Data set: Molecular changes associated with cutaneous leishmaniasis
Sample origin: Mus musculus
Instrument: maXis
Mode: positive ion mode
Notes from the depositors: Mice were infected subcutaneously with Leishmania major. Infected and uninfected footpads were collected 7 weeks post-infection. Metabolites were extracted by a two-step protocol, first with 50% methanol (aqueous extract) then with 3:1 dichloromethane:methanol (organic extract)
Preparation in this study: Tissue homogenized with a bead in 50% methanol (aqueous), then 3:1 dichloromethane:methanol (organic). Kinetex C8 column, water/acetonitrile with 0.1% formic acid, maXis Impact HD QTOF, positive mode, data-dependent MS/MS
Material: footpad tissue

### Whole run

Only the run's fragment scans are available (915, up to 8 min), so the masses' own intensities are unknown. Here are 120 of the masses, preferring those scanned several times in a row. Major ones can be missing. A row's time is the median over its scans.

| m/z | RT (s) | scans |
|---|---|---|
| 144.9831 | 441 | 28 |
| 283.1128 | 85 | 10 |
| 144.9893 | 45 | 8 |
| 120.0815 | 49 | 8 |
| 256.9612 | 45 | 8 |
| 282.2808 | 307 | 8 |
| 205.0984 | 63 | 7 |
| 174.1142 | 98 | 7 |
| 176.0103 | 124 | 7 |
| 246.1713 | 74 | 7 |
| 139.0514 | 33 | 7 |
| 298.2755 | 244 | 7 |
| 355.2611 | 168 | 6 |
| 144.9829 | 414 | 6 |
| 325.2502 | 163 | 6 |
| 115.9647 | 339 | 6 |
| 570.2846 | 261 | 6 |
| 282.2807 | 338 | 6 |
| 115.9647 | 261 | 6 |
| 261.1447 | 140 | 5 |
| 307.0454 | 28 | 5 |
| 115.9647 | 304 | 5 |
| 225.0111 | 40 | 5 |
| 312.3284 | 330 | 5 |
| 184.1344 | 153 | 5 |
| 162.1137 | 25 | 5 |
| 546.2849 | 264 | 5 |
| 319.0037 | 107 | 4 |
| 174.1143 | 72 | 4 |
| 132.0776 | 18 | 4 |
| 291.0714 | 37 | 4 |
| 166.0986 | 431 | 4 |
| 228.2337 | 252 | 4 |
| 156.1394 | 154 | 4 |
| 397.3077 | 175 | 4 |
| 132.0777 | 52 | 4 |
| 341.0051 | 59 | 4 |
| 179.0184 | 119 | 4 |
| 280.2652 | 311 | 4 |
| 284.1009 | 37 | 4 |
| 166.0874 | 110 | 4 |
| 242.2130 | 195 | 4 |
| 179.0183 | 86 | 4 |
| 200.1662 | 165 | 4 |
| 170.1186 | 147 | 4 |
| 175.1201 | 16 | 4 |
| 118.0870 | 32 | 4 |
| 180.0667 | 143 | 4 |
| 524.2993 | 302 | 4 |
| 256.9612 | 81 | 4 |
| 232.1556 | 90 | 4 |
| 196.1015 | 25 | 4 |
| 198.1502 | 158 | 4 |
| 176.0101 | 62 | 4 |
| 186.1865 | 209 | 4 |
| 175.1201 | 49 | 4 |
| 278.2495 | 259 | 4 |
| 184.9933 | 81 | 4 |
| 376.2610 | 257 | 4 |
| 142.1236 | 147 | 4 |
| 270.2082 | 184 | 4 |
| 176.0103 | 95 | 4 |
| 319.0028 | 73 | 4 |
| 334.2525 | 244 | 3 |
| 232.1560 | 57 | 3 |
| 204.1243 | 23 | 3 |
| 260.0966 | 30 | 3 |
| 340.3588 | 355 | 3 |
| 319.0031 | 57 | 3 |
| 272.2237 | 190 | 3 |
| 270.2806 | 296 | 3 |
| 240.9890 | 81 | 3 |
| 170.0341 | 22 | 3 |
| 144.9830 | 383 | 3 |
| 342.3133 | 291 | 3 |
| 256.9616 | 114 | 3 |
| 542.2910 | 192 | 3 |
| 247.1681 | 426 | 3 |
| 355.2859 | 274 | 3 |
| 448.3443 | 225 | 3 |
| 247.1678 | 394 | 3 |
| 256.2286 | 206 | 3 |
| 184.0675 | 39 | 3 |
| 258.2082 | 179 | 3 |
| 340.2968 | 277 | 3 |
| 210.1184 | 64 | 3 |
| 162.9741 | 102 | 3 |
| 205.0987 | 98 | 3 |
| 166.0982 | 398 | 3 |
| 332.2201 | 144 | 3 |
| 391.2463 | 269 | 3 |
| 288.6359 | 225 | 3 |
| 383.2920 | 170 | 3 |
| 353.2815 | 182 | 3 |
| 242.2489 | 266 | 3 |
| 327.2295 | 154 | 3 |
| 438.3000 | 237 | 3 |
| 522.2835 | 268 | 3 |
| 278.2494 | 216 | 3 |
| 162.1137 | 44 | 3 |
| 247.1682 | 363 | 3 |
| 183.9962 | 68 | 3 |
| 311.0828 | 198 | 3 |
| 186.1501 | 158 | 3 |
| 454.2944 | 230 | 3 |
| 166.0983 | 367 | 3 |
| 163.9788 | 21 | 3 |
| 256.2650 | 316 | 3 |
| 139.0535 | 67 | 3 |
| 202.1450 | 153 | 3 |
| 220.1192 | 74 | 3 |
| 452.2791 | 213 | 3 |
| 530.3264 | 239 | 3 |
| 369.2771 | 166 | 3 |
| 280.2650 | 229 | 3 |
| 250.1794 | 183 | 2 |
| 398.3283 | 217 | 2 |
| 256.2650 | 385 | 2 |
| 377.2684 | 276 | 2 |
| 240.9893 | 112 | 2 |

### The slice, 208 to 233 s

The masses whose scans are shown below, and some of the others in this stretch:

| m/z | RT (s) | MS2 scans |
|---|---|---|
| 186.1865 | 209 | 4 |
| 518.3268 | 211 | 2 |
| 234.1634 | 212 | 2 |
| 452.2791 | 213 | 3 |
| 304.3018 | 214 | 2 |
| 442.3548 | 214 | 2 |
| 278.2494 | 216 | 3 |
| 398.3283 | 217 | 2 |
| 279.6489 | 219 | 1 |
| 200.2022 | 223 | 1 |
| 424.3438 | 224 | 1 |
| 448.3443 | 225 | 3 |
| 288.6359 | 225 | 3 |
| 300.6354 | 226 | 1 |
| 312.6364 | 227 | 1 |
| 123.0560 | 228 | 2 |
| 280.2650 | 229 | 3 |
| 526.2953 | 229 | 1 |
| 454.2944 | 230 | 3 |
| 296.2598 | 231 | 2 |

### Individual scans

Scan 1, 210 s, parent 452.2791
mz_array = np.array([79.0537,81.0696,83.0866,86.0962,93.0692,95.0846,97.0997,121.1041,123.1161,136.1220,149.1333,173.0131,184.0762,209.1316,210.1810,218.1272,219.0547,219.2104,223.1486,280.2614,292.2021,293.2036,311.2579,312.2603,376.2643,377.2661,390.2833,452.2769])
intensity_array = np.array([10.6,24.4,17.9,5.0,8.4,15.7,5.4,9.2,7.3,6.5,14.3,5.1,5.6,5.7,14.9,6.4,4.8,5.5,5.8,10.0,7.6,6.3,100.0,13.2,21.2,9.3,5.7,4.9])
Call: The ion is C21H43NO7P+.
Peak assignments: m/z 79.0537 C6H7+; m/z 81.0696 C6H9+; m/z 83.0866 C6H11+; m/z 86.0962 C5H12N+; m/z 93.0692 C7H9+; m/z 95.0846 C7H11+; m/z 123.1161 C9H15+; m/z 149.1333 C11H17+; m/z 184.0762 C12H10NO+; m/z 219.2104 C16H27+; m/z 223.1486 C17H19+; m/z 292.2021 C14H31NO3P+ loss of C7H12O4; m/z 311.2579 C19H35O3+ loss of C2H8NO4P; m/z 376.2643 C19H39NO4P+ loss of C2H4O3; m/z 452.2769 C21H43NO7P+ (precursor)

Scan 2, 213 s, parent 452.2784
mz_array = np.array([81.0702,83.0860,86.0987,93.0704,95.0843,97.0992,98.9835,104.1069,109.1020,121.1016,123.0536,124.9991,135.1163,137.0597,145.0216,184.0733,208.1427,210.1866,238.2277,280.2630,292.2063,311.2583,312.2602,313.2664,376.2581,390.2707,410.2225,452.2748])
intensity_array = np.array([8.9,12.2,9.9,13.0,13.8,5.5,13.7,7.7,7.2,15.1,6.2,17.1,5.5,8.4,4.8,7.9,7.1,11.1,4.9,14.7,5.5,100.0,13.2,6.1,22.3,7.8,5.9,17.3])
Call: The ion is C21H43NO7P+.
Peak assignments: m/z 81.0702 C6H9+; m/z 83.0860 C6H11+; m/z 93.0704 C7H9+; m/z 98.9835 H4O4P+; m/z 104.1069 C5H14NO+; m/z 109.1020 C8H13+; m/z 121.1016 C9H13+; m/z 124.9991 C2H6O4P+; m/z 135.1163 C10H15+; m/z 137.0597 C8H9O2+; m/z 184.0733 C5H15NO4P+; m/z 210.1866 C13H24NO+; m/z 280.2630 C18H34NO+ loss of C3H9O6P; m/z 311.2583 C19H35O3+ loss of C2H8NO4P; m/z 452.2748 C21H43NO7P+ (precursor)

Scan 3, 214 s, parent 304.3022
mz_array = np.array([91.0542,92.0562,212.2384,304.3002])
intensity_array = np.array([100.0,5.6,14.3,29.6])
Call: [M]+ of C21H38N: Benzododecinium, CCCCCCCCCCCC[N+](C)(C)Cc1ccccc1, or an isomer much like it. Likely class: Benzene and substituted derivatives.
Peak assignments: m/z 91.0542 C7H7+; m/z 212.2384 C14H30N+ loss of C7H8; m/z 304.3002 C21H38N+ (precursor)

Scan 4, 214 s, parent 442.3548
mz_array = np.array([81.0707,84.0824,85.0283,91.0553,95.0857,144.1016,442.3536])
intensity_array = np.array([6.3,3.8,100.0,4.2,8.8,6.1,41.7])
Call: Level 3: CAR 18:1;O | C25H47NO5 | [M+H]+.
Peak assignments: m/z 81.0707 C6H9+; m/z 85.0283 C4H5O2+; m/z 91.0553 C7H7+; m/z 95.0857 C7H11+; m/z 144.1016 C7H14NO2+; m/z 442.3536 C25H48NO5+ (precursor)

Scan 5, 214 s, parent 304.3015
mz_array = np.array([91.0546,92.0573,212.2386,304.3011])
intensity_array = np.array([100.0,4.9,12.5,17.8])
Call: [M]+ of C21H38N: Benzododecinium, CCCCCCCCCCCC[N+](C)(C)Cc1ccccc1, or an isomer much like it.
Peak assignments: m/z 91.0546 C7H7+; m/z 212.2386 C14H30N+ loss of C7H8; m/z 304.3011 C21H38N+ (precursor)

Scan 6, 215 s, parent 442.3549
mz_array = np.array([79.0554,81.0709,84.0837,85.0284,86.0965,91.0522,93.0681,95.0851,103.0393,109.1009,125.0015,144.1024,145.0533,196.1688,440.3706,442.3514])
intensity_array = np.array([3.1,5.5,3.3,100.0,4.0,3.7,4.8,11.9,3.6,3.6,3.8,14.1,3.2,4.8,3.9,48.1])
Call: [M+H]+ of CAR 18:1;O, C25H47NO5 (rule-based lipid annotation).
Peak assignments: m/z 81.0709 C6H9+; m/z 85.0284 C4H5O2+; m/z 86.0965 C5H12N+; m/z 95.0851 C7H11+; m/z 144.1024 C7H14NO2+; m/z 196.1688 C12H22NO+; m/z 442.3514 C25H48NO5+ (precursor)

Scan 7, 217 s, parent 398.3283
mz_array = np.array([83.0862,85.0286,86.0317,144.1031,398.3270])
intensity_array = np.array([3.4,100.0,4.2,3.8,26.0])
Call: Ion C23H44NO4+, likely [M]+ of C23H44NO4; structure open.
Peak assignments: m/z 85.0286 C4H5O2+; m/z 398.3270 C23H44NO4+ (precursor)

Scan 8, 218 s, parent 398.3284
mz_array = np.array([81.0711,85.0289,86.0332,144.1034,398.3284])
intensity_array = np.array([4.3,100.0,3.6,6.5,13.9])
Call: Ion C23H44NO4+, likely [M]+ of C23H44NO4; structure open.
Peak assignments: m/z 81.0711 C6H9+; m/z 85.0289 C4H5O2+; m/z 398.3284 C23H44NO4+ (precursor)

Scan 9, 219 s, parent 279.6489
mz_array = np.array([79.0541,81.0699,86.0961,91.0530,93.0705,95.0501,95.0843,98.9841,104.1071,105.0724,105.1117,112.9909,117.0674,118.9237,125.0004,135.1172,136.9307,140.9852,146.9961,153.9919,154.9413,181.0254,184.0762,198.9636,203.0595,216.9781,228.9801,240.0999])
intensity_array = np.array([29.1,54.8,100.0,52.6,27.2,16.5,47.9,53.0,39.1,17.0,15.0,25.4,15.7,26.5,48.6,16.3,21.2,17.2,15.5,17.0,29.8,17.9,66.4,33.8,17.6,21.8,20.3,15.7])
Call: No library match. No formula scored well. By mass alone: 79.0541 C6H7+.

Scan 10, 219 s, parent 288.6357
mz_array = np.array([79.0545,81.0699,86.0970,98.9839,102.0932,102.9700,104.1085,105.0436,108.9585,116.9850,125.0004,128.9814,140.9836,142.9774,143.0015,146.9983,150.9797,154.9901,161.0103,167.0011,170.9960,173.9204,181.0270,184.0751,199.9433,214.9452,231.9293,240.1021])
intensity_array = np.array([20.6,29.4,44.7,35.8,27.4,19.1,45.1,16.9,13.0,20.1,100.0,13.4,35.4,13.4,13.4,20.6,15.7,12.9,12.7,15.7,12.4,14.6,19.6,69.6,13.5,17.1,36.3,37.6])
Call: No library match. No formula scored well. By mass alone: 86.0970 C5H12N+, 81.0699 C6H9+, 79.0545 C6H7+.

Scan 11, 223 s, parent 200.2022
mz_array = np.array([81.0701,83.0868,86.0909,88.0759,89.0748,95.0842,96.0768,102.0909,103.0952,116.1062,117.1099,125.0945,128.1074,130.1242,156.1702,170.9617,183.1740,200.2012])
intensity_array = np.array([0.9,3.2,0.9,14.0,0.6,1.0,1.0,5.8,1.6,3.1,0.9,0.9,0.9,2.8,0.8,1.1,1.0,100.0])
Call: Ion C12H26NO+, likely [M+H]+ of C12H25NO; structure open.
Peak assignments: m/z 81.0701 C6H9+; m/z 83.0868 C6H11+ loss of C6H15NO; m/z 88.0759 C4H10NO+ loss of C8H16; m/z 102.0909 C5H12NO+ loss of C7H14; m/z 116.1062 C6H14NO+ loss of C6H12; m/z 128.1074 C7H14NO+ loss of C5H12; m/z 183.1740 C12H23O+ loss of NH3; m/z 200.2012 C12H26NO+ (precursor)
Possible structures for C12H25NO [M+H]+ (probability): 44% Dodecanamide, CCCCCCCCCCCC(N)=O; 5% N,N-Dimethyldecanamide, CCCCCCCCCC(=O)N(C)C; 51% something else

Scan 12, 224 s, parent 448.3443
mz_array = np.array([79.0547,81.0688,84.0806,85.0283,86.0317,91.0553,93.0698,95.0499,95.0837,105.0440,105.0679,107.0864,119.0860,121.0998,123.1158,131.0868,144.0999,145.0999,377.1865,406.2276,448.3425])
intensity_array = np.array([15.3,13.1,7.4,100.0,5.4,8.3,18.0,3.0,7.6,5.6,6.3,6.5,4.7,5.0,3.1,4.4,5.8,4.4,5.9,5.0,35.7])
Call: [M+H]+ of C27H45NO4. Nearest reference: CAR 20:4; the fit is partial.
Peak assignments: m/z 79.0547 C6H7+; m/z 81.0688 C6H9+; m/z 85.0283 C4H5O2+; m/z 91.0553 C7H7+; m/z 93.0698 C7H9+; m/z 107.0864 C8H11+; m/z 119.0860 C9H11+; m/z 123.1158 C9H15+; m/z 131.0868 C10H11+; m/z 448.3425 C27H46NO4+ (precursor)

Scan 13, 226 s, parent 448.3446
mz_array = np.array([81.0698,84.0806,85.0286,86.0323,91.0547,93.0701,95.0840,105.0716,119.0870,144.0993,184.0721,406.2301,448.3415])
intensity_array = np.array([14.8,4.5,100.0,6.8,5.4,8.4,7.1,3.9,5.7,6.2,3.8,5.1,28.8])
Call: The ion is C27H46NO4+.
Peak assignments: m/z 81.0698 C6H9+; m/z 84.0806 C5H10N+; m/z 85.0286 C4H5O2+; m/z 91.0547 C7H7+; m/z 93.0701 C7H9+; m/z 448.3415 C27H46NO4+ (precursor)

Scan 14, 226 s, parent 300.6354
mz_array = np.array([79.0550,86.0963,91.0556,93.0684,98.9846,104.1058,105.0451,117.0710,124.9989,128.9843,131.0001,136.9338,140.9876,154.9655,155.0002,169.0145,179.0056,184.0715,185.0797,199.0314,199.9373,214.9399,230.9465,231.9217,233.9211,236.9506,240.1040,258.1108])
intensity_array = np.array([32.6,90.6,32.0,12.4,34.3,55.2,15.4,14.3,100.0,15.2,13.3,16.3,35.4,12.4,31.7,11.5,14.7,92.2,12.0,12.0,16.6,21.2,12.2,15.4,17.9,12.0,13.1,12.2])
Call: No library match. No formula scored well. By mass alone: 86.0963 C5H12N+, 79.0550 C6H7+.

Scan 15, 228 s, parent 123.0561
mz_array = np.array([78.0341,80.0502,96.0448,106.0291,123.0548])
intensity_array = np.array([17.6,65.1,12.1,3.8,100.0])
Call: The ion is C6H7N2O+. Likely class: Pyridines and derivatives.
Peak assignments: m/z 78.0341 C5H4N+ loss of CH3NO; m/z 80.0502 C5H6N+ loss of HNCO; m/z 96.0448 C5H6NO+ loss of HCN; m/z 106.0291 C6H4NO+ loss of NH3; m/z 123.0548 C6H7N2O+ (precursor)

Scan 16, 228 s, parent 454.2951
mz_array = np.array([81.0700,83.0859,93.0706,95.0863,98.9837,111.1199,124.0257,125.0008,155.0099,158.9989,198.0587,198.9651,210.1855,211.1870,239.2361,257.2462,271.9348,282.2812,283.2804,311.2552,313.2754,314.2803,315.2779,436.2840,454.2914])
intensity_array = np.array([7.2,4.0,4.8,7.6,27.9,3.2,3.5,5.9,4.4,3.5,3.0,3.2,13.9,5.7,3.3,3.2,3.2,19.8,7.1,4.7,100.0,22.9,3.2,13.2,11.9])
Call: Lipid: LPE 16:0 (C21H44NO7P, [M+H]+). The spectrum gives chain length, not branching or attachment site.
Peak assignments: m/z 81.0700 C6H9+; m/z 83.0859 C6H11+; m/z 93.0706 C7H9+; m/z 95.0863 C7H11+; m/z 98.9837 H4O4P+; m/z 155.0099 C3H8O5P+; m/z 210.1855 C13H24NO+; m/z 282.2812 C18H36NO+ loss of C3H9O6P; m/z 313.2754 C19H37O3+ loss of C2H8NO4P; m/z 436.2840 C21H43NO6P+ loss of H2O; m/z 454.2914 C21H45NO7P+ (precursor)

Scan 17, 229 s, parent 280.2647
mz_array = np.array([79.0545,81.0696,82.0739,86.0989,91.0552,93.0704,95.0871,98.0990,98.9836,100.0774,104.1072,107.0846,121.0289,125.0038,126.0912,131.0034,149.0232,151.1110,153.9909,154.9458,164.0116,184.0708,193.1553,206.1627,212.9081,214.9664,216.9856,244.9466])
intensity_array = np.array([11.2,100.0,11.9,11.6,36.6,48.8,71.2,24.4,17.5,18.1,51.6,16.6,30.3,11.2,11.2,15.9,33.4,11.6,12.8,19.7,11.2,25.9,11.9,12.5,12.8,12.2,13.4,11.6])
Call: A weak lead: FA 18:2 amide, C18H33NO, [M+H]+. Some main peaks are unassigned, so the spectrum may be mixed.

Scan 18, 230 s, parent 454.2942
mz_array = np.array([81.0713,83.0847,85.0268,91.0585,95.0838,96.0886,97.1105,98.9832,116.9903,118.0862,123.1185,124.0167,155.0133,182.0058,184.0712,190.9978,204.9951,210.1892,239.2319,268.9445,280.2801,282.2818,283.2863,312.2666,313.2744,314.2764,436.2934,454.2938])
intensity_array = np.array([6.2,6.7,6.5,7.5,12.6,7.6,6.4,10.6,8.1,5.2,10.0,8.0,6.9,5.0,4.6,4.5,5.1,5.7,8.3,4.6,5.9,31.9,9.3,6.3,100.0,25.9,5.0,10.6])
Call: lysophosphatidylethanolamine; LPE 16:0; C21H44NO7P; [M+H]+. Branching and the place of the chain on the backbone are not determined.
Peak assignments: m/z 83.0847 C6H11+; m/z 98.9832 H4O4P+; m/z 118.0862 C5H12NO2+; m/z 124.0167 C2H7NO3P+; m/z 313.2744 C19H37O3+ loss of C2H8NO4P; m/z 454.2938 C21H45NO7P+ (precursor)

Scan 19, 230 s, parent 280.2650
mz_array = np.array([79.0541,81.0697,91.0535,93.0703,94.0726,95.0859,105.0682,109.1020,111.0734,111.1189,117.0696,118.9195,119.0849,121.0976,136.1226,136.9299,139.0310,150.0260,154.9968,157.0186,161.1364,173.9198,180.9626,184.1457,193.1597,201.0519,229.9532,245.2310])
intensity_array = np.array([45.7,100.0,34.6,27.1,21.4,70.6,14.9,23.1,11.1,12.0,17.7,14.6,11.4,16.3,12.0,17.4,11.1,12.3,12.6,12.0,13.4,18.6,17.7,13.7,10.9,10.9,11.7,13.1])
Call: The ion is C18H34NO+.
Peak assignments: m/z 79.0541 C6H7+; m/z 81.0697 C6H9+ loss of C12H25NO; m/z 91.0535 C7H7+; m/z 93.0703 C7H9+ loss of C11H25NO; m/z 95.0859 C7H11+ loss of C11H23NO; m/z 109.1020 C8H13+ loss of C10H21NO; m/z 117.0696 C9H9+; m/z 119.0849 C9H11+; m/z 193.1597 C13H21O+ loss of C5H13N

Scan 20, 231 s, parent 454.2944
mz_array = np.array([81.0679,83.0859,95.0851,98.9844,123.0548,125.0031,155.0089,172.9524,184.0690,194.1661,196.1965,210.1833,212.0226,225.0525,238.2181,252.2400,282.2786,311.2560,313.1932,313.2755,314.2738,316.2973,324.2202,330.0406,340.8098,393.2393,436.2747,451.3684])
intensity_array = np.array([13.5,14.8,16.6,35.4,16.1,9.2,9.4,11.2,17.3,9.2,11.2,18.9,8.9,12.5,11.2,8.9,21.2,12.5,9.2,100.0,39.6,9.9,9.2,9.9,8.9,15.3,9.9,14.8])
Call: The ion is C21H45NO7P+.
Peak assignments: m/z 83.0859 C6H11+; m/z 95.0851 C7H11+; m/z 98.9844 H4O4P+; m/z 225.0525 C7H14O6P+; m/z 238.2181 C15H28NO+; m/z 282.2786 C18H36NO+ loss of C3H9O6P; m/z 311.2560 C19H35O3+; m/z 313.2755 C19H37O3+ loss of C2H8NO4P; m/z 393.2393 C19H38O6P+ loss of C2H7NO

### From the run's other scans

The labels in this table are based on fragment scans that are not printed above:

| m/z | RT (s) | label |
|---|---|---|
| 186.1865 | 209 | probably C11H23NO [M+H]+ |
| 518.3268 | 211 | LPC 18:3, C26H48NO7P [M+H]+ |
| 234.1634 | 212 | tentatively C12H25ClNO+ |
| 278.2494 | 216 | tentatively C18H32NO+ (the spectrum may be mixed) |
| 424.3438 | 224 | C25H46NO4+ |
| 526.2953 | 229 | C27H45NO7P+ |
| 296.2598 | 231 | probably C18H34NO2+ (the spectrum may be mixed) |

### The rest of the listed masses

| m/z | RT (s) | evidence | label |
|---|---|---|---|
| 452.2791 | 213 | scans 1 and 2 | C21H43NO7P+ |
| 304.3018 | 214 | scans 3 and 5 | Benzododecinium or an isomer, C21H38N [M]+, usually a lab contaminant |
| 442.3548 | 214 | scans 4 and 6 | CAR 18:1;O, C25H47NO5 [M+H]+ |
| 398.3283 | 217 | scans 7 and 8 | probably C23H44NO4 [M]+ |
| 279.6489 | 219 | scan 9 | unlabelled |
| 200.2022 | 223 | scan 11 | probably C12H25NO [M+H]+ |
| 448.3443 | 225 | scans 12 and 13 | tentatively CAR 20:4 or an isomer, C27H45NO4 [M+H]+ |
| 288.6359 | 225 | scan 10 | unlabelled |
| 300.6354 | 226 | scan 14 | unlabelled |
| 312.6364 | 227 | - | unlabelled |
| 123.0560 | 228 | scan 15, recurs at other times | C6H7N2O+ (perhaps background, or a peak's tail) |
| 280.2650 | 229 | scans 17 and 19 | tentatively FA 18:2 amide, C18H33NO [M+H]+ (the spectrum may be mixed) |
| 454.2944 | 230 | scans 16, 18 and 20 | LPE 16:0, C21H44NO7P [M+H]+ |